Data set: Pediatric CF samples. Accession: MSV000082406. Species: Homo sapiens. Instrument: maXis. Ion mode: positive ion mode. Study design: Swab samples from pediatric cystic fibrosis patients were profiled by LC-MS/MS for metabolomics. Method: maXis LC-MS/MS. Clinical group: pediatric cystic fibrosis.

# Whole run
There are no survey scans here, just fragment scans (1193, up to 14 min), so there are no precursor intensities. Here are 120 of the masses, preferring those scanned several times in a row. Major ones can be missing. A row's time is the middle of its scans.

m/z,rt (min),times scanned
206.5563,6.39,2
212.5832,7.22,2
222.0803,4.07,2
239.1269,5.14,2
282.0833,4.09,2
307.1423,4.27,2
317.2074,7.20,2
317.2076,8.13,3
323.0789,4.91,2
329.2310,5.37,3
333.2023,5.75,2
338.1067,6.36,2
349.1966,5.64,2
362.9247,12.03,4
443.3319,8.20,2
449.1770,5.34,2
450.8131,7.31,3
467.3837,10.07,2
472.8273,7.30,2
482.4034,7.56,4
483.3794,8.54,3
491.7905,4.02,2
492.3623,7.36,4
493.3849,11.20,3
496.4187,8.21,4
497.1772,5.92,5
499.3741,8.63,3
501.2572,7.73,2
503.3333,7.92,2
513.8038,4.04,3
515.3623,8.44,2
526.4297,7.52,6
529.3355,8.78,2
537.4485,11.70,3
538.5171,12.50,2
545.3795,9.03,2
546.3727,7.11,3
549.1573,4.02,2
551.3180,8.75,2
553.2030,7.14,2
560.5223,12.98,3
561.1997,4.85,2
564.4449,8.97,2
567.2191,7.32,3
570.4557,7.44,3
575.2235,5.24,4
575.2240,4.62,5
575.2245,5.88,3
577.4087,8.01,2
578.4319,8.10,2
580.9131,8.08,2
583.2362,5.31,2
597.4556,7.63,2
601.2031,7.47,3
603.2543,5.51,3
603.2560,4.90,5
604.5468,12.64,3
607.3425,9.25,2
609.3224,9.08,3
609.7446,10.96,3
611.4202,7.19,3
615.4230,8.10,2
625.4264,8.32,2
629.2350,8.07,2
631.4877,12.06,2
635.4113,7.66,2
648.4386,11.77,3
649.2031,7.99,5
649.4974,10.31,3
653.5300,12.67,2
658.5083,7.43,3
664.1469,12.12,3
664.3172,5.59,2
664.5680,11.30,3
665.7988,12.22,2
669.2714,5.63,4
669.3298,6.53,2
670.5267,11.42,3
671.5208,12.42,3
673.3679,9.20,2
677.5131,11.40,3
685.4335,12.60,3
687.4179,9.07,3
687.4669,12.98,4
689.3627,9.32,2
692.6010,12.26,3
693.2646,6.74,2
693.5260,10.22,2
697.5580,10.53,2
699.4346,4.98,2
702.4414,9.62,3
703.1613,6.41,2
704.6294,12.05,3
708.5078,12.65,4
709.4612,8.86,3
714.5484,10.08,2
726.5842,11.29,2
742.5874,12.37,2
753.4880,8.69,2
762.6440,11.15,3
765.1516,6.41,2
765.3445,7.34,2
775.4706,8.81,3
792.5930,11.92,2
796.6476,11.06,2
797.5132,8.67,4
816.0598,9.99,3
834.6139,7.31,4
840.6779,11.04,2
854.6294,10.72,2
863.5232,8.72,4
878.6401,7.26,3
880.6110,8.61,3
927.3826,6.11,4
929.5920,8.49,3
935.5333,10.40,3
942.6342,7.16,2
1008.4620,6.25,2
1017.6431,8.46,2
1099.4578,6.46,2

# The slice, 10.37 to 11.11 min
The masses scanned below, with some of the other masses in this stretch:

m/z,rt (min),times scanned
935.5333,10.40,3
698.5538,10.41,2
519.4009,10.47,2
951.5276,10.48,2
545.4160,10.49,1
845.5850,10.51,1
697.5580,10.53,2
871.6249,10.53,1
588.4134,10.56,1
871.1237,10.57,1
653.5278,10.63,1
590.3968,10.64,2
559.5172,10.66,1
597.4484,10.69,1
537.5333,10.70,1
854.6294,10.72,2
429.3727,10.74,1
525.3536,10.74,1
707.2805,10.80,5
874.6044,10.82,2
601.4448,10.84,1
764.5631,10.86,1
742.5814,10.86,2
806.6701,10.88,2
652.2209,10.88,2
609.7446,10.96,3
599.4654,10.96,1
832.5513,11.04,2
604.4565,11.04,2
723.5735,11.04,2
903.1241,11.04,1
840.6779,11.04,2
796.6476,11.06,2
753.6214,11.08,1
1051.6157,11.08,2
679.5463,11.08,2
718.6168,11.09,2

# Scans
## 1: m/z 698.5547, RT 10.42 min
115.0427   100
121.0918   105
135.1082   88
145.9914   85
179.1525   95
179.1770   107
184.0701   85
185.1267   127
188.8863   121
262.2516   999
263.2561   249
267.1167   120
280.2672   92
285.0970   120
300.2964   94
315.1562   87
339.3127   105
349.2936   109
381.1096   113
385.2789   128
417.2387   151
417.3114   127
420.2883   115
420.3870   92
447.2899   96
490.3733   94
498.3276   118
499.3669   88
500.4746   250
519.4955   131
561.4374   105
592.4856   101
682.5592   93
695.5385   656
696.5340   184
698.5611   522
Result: Probably HexCer 34:2;O2, C40H75NO8, as [M+H]+.

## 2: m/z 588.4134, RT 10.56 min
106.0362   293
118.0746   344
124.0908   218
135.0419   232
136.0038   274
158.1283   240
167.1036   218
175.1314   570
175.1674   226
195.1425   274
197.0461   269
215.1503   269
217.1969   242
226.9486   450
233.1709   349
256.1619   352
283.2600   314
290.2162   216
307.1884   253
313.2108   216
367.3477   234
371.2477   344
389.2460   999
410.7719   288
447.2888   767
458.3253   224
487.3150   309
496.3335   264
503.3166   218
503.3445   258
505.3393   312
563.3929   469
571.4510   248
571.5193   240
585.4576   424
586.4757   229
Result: Fragments with one fitting formula: 158.1283 C7H16N3O+. No formula scored well. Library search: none.

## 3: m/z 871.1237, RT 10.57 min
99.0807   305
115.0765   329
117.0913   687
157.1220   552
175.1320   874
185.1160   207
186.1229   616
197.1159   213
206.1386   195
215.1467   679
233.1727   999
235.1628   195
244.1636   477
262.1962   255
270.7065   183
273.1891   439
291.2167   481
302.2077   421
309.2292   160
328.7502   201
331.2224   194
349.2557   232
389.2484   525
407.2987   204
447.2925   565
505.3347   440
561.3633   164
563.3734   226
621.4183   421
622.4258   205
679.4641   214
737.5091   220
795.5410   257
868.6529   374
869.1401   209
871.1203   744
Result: Fragments with one fitting formula: 157.1220 C9H17O2+, 117.0913 C6H13O2+, 99.0807 C6H11O+. No formula scored well. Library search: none.

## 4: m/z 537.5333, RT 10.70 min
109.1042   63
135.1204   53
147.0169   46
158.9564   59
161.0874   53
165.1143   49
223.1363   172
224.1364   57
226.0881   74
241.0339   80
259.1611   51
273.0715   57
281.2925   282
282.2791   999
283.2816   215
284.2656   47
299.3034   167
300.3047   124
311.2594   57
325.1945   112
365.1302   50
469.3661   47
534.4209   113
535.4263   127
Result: C34H69N2O2+; most likely C34H68N2O2 as [M+H]+. No structure assigned. A better scan would help confirm this.
Possible structures for C34H68N2O2 [M+H]+ (probability):
N-[2-(hexadecanoylamino)ethyl]hexadecanamide, CCCCCCCCCCCCCCCC(=O)NCCNC(=O)CCCCCCCCCCCCCCC (0.26)
2-hexyl-N-[2-(2-hexyldecanoylamino)ethyl]decanamide, CCCCCCCCC(CCCCCC)C(=O)NCCNC(=O)C(CCCCCC)CCCCCCCC (0.04)
other (0.70)
Peak assignments:
282.2791 C18H36NO+
299.3034 C18H39N2O+

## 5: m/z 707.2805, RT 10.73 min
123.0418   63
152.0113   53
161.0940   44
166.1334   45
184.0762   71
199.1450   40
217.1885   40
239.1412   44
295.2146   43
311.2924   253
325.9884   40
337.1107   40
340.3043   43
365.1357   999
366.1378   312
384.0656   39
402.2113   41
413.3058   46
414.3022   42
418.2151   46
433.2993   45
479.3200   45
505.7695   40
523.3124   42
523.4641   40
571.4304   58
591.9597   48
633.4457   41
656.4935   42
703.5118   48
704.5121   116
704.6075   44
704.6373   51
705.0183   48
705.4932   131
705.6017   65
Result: Tentative composition C40H44NaO10+.
Peak assignments:
123.0418 C5H8NaO2+
161.0940 C9H14NaO+

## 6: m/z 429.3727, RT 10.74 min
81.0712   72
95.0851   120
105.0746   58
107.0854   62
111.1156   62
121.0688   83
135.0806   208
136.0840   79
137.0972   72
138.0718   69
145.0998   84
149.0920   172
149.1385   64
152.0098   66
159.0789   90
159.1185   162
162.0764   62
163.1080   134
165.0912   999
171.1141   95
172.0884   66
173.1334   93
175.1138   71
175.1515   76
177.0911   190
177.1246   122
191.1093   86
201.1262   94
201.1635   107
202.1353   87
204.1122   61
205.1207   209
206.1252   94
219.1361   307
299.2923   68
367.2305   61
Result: Tentative composition C29H49O2+.
Peak assignments:
95.0851 C7H11+
107.0854 C8H11+
111.1156 C8H15+
135.0806 C9H11O+
145.0998 C11H13+
165.0912 C10H13O2+
177.0911 C11H13O2+
201.1262 C14H17O+
201.1635 C15H21+
205.1207 C13H17O2+
299.2923 C19H39O2+

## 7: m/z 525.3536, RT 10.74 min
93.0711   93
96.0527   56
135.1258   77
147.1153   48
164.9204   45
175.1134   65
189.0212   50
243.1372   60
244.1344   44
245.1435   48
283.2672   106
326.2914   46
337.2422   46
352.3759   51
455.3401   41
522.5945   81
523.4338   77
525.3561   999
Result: Tentative composition C31H50NaO5+. A better scan would help confirm this.

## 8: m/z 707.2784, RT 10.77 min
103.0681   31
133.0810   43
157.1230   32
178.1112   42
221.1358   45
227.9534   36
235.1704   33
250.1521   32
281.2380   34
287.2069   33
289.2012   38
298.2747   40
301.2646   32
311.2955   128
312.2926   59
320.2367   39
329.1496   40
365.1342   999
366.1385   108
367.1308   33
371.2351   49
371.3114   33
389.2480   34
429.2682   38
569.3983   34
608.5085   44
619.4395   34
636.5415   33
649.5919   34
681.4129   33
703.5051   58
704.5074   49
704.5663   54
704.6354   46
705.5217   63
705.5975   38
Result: Tentatively Di(propylene glycol) dibenzoate, CC(COCC(C)OC(=O)c1ccccc1)OC(=O)c1ccccc1 or a related isomer (C20H22O5, [2M+Na]+). Another ion of the same compound would help confirm this.
Peak assignments:
365.1342 C20H22NaO5+

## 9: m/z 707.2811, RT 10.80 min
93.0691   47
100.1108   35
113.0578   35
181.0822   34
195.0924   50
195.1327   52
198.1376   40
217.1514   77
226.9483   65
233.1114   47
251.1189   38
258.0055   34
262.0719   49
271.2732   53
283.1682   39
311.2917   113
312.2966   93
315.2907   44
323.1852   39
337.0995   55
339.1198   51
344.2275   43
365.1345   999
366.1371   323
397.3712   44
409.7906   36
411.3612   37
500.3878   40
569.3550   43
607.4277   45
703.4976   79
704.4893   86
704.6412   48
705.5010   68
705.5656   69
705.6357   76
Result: Tentative composition C40H44NaO10+.
Peak assignments:
93.0691 C7H9+
339.1198 C18H20NaO5+
365.1345 C20H22NaO5+

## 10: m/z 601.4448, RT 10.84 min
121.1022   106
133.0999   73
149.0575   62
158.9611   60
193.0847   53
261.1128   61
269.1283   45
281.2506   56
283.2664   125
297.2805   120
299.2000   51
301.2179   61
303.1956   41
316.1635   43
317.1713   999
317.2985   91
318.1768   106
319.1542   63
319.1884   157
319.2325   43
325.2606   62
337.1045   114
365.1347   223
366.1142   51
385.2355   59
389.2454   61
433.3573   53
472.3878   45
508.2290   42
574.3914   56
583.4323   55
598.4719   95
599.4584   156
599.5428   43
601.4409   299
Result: Tentative composition C37H61O6+. A better scan would help confirm this. Much of the strong signal is not assigned to this ion.

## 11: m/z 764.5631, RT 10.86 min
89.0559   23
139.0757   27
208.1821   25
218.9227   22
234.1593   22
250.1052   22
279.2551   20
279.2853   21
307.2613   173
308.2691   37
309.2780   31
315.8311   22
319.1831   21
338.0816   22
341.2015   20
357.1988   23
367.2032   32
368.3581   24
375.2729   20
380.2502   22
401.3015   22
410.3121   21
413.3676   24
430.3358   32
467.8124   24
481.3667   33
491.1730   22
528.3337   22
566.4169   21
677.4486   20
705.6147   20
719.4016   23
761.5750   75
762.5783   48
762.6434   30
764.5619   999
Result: Ion formula C42H79NNaO9+; adduct and structure open. Another ion of the same compound would help confirm this.

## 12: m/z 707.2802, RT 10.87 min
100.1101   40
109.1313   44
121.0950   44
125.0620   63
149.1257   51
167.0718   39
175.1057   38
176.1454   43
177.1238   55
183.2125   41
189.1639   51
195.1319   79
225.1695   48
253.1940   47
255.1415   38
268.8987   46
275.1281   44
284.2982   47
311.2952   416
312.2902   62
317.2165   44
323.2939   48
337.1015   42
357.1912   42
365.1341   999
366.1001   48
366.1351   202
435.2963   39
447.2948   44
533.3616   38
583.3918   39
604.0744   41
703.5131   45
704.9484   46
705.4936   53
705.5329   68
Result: Tentative composition C40H44NaO10+.
Peak assignments:
177.1238 C10H18NaO+
189.1639 C14H21+
253.1940 C19H25+
275.1281 C16H19O4+
357.1912 C18H29O7+
365.1341 C20H22NaO5+

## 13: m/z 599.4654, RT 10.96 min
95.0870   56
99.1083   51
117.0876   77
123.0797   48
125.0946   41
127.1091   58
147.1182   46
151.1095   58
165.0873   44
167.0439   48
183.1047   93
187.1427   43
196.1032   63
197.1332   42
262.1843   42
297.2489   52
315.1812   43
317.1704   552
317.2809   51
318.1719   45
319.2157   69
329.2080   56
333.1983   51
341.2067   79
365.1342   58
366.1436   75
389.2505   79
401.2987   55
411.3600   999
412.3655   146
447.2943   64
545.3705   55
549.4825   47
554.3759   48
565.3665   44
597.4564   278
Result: Tentative composition C38H63O5+. A better scan would help confirm this.
Possible structures for C38H62O5 [M+H]+ (probability):
CCC(CCC(C)C1CCC2C3C(=O)C=C4CC(OC(=O)CCCCCCCC(=O)O)CCC4(C)C3CCC12C)C(C)C (in silico) (0.10)
other (0.90)
Peak assignments:
123.0797 C8H11O+
411.3600 C29H47O+

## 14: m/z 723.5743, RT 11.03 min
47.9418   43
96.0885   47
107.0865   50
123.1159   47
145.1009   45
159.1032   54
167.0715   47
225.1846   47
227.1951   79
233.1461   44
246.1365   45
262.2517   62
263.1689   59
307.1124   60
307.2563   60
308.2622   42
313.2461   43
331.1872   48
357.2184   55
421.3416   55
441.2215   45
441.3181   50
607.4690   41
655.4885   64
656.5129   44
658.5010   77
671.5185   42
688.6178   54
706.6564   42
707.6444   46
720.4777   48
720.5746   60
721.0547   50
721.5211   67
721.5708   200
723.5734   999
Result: Fragments with one fitting formula: 145.1009 C11H13+, 123.1159 C9H15+. No formula scored well. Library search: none.

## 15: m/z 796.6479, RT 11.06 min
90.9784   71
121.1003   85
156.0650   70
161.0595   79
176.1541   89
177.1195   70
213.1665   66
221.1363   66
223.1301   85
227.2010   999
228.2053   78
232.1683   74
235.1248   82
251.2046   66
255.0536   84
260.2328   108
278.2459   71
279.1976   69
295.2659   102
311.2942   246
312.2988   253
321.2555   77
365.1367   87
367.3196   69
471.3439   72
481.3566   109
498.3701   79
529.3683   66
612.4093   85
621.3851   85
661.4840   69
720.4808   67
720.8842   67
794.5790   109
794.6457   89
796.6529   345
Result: Fragments with one fitting formula: 121.1003 C9H13+. No formula scored well. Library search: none.

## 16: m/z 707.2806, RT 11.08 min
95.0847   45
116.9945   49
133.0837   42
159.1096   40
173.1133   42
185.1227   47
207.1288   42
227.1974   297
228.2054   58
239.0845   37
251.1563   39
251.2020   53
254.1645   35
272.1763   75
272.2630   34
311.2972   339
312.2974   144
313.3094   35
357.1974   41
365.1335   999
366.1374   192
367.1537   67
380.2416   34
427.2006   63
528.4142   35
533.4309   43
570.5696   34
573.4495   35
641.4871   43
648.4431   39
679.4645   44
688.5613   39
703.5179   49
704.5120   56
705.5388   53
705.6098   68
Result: Tentative composition C40H44NaO10+.
Peak assignments:
95.0847 C7H11+
365.1335 C20H22NaO5+
367.1537 C22H23O5+
427.2006 C30H28NaO+

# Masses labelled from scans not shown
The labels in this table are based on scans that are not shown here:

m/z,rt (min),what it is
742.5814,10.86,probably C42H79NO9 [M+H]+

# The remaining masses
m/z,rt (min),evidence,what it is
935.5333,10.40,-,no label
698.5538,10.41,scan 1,"likely HexCer 34:2;O2, C40H75NO8 [M+H]+"
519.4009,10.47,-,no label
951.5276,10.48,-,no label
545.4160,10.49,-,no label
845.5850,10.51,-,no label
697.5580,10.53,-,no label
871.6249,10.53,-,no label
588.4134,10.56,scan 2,no label
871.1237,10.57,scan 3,no label
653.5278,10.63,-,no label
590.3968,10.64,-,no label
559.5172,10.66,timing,probably [M+Na]+ of the molecule that gives 537.5333 (C34H68N2O2)
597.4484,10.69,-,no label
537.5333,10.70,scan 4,probably C34H68N2O2 [M+H]+
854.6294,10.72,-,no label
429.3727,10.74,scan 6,tentatively C29H49O2+
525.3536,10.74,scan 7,tentatively C31H50NaO5+
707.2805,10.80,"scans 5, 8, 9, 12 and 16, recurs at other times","tentatively Di(propylene glycol) dibenzoate or an isomer, C20H22O5 [2M+Na]+, usually a lab contaminant (perhaps background, or a peak's tail)"
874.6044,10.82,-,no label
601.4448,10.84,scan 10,tentatively C37H61O6+ (the spectrum may be mixed)
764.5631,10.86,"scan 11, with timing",probably [M+Na]+ of the molecule that gives 742.5814 (C42H79NO9)
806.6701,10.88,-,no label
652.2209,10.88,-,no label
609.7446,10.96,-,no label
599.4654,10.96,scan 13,tentatively C38H63O5+
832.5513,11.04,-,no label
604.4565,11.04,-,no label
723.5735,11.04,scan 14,no label
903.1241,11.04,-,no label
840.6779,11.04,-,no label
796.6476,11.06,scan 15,no label
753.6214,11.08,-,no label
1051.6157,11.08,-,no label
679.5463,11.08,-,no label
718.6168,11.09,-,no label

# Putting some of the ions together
- At 10.70 min, 2 masses probably come from one molecule, C34H68N2O2: 537.5333 [M+H]+ and 559.5172 [M+Na]+.
- At 10.86 min, 2 masses probably come from one molecule, C42H79NO9: 742.5814 [M+H]+ and 764.5631 [M+Na]+.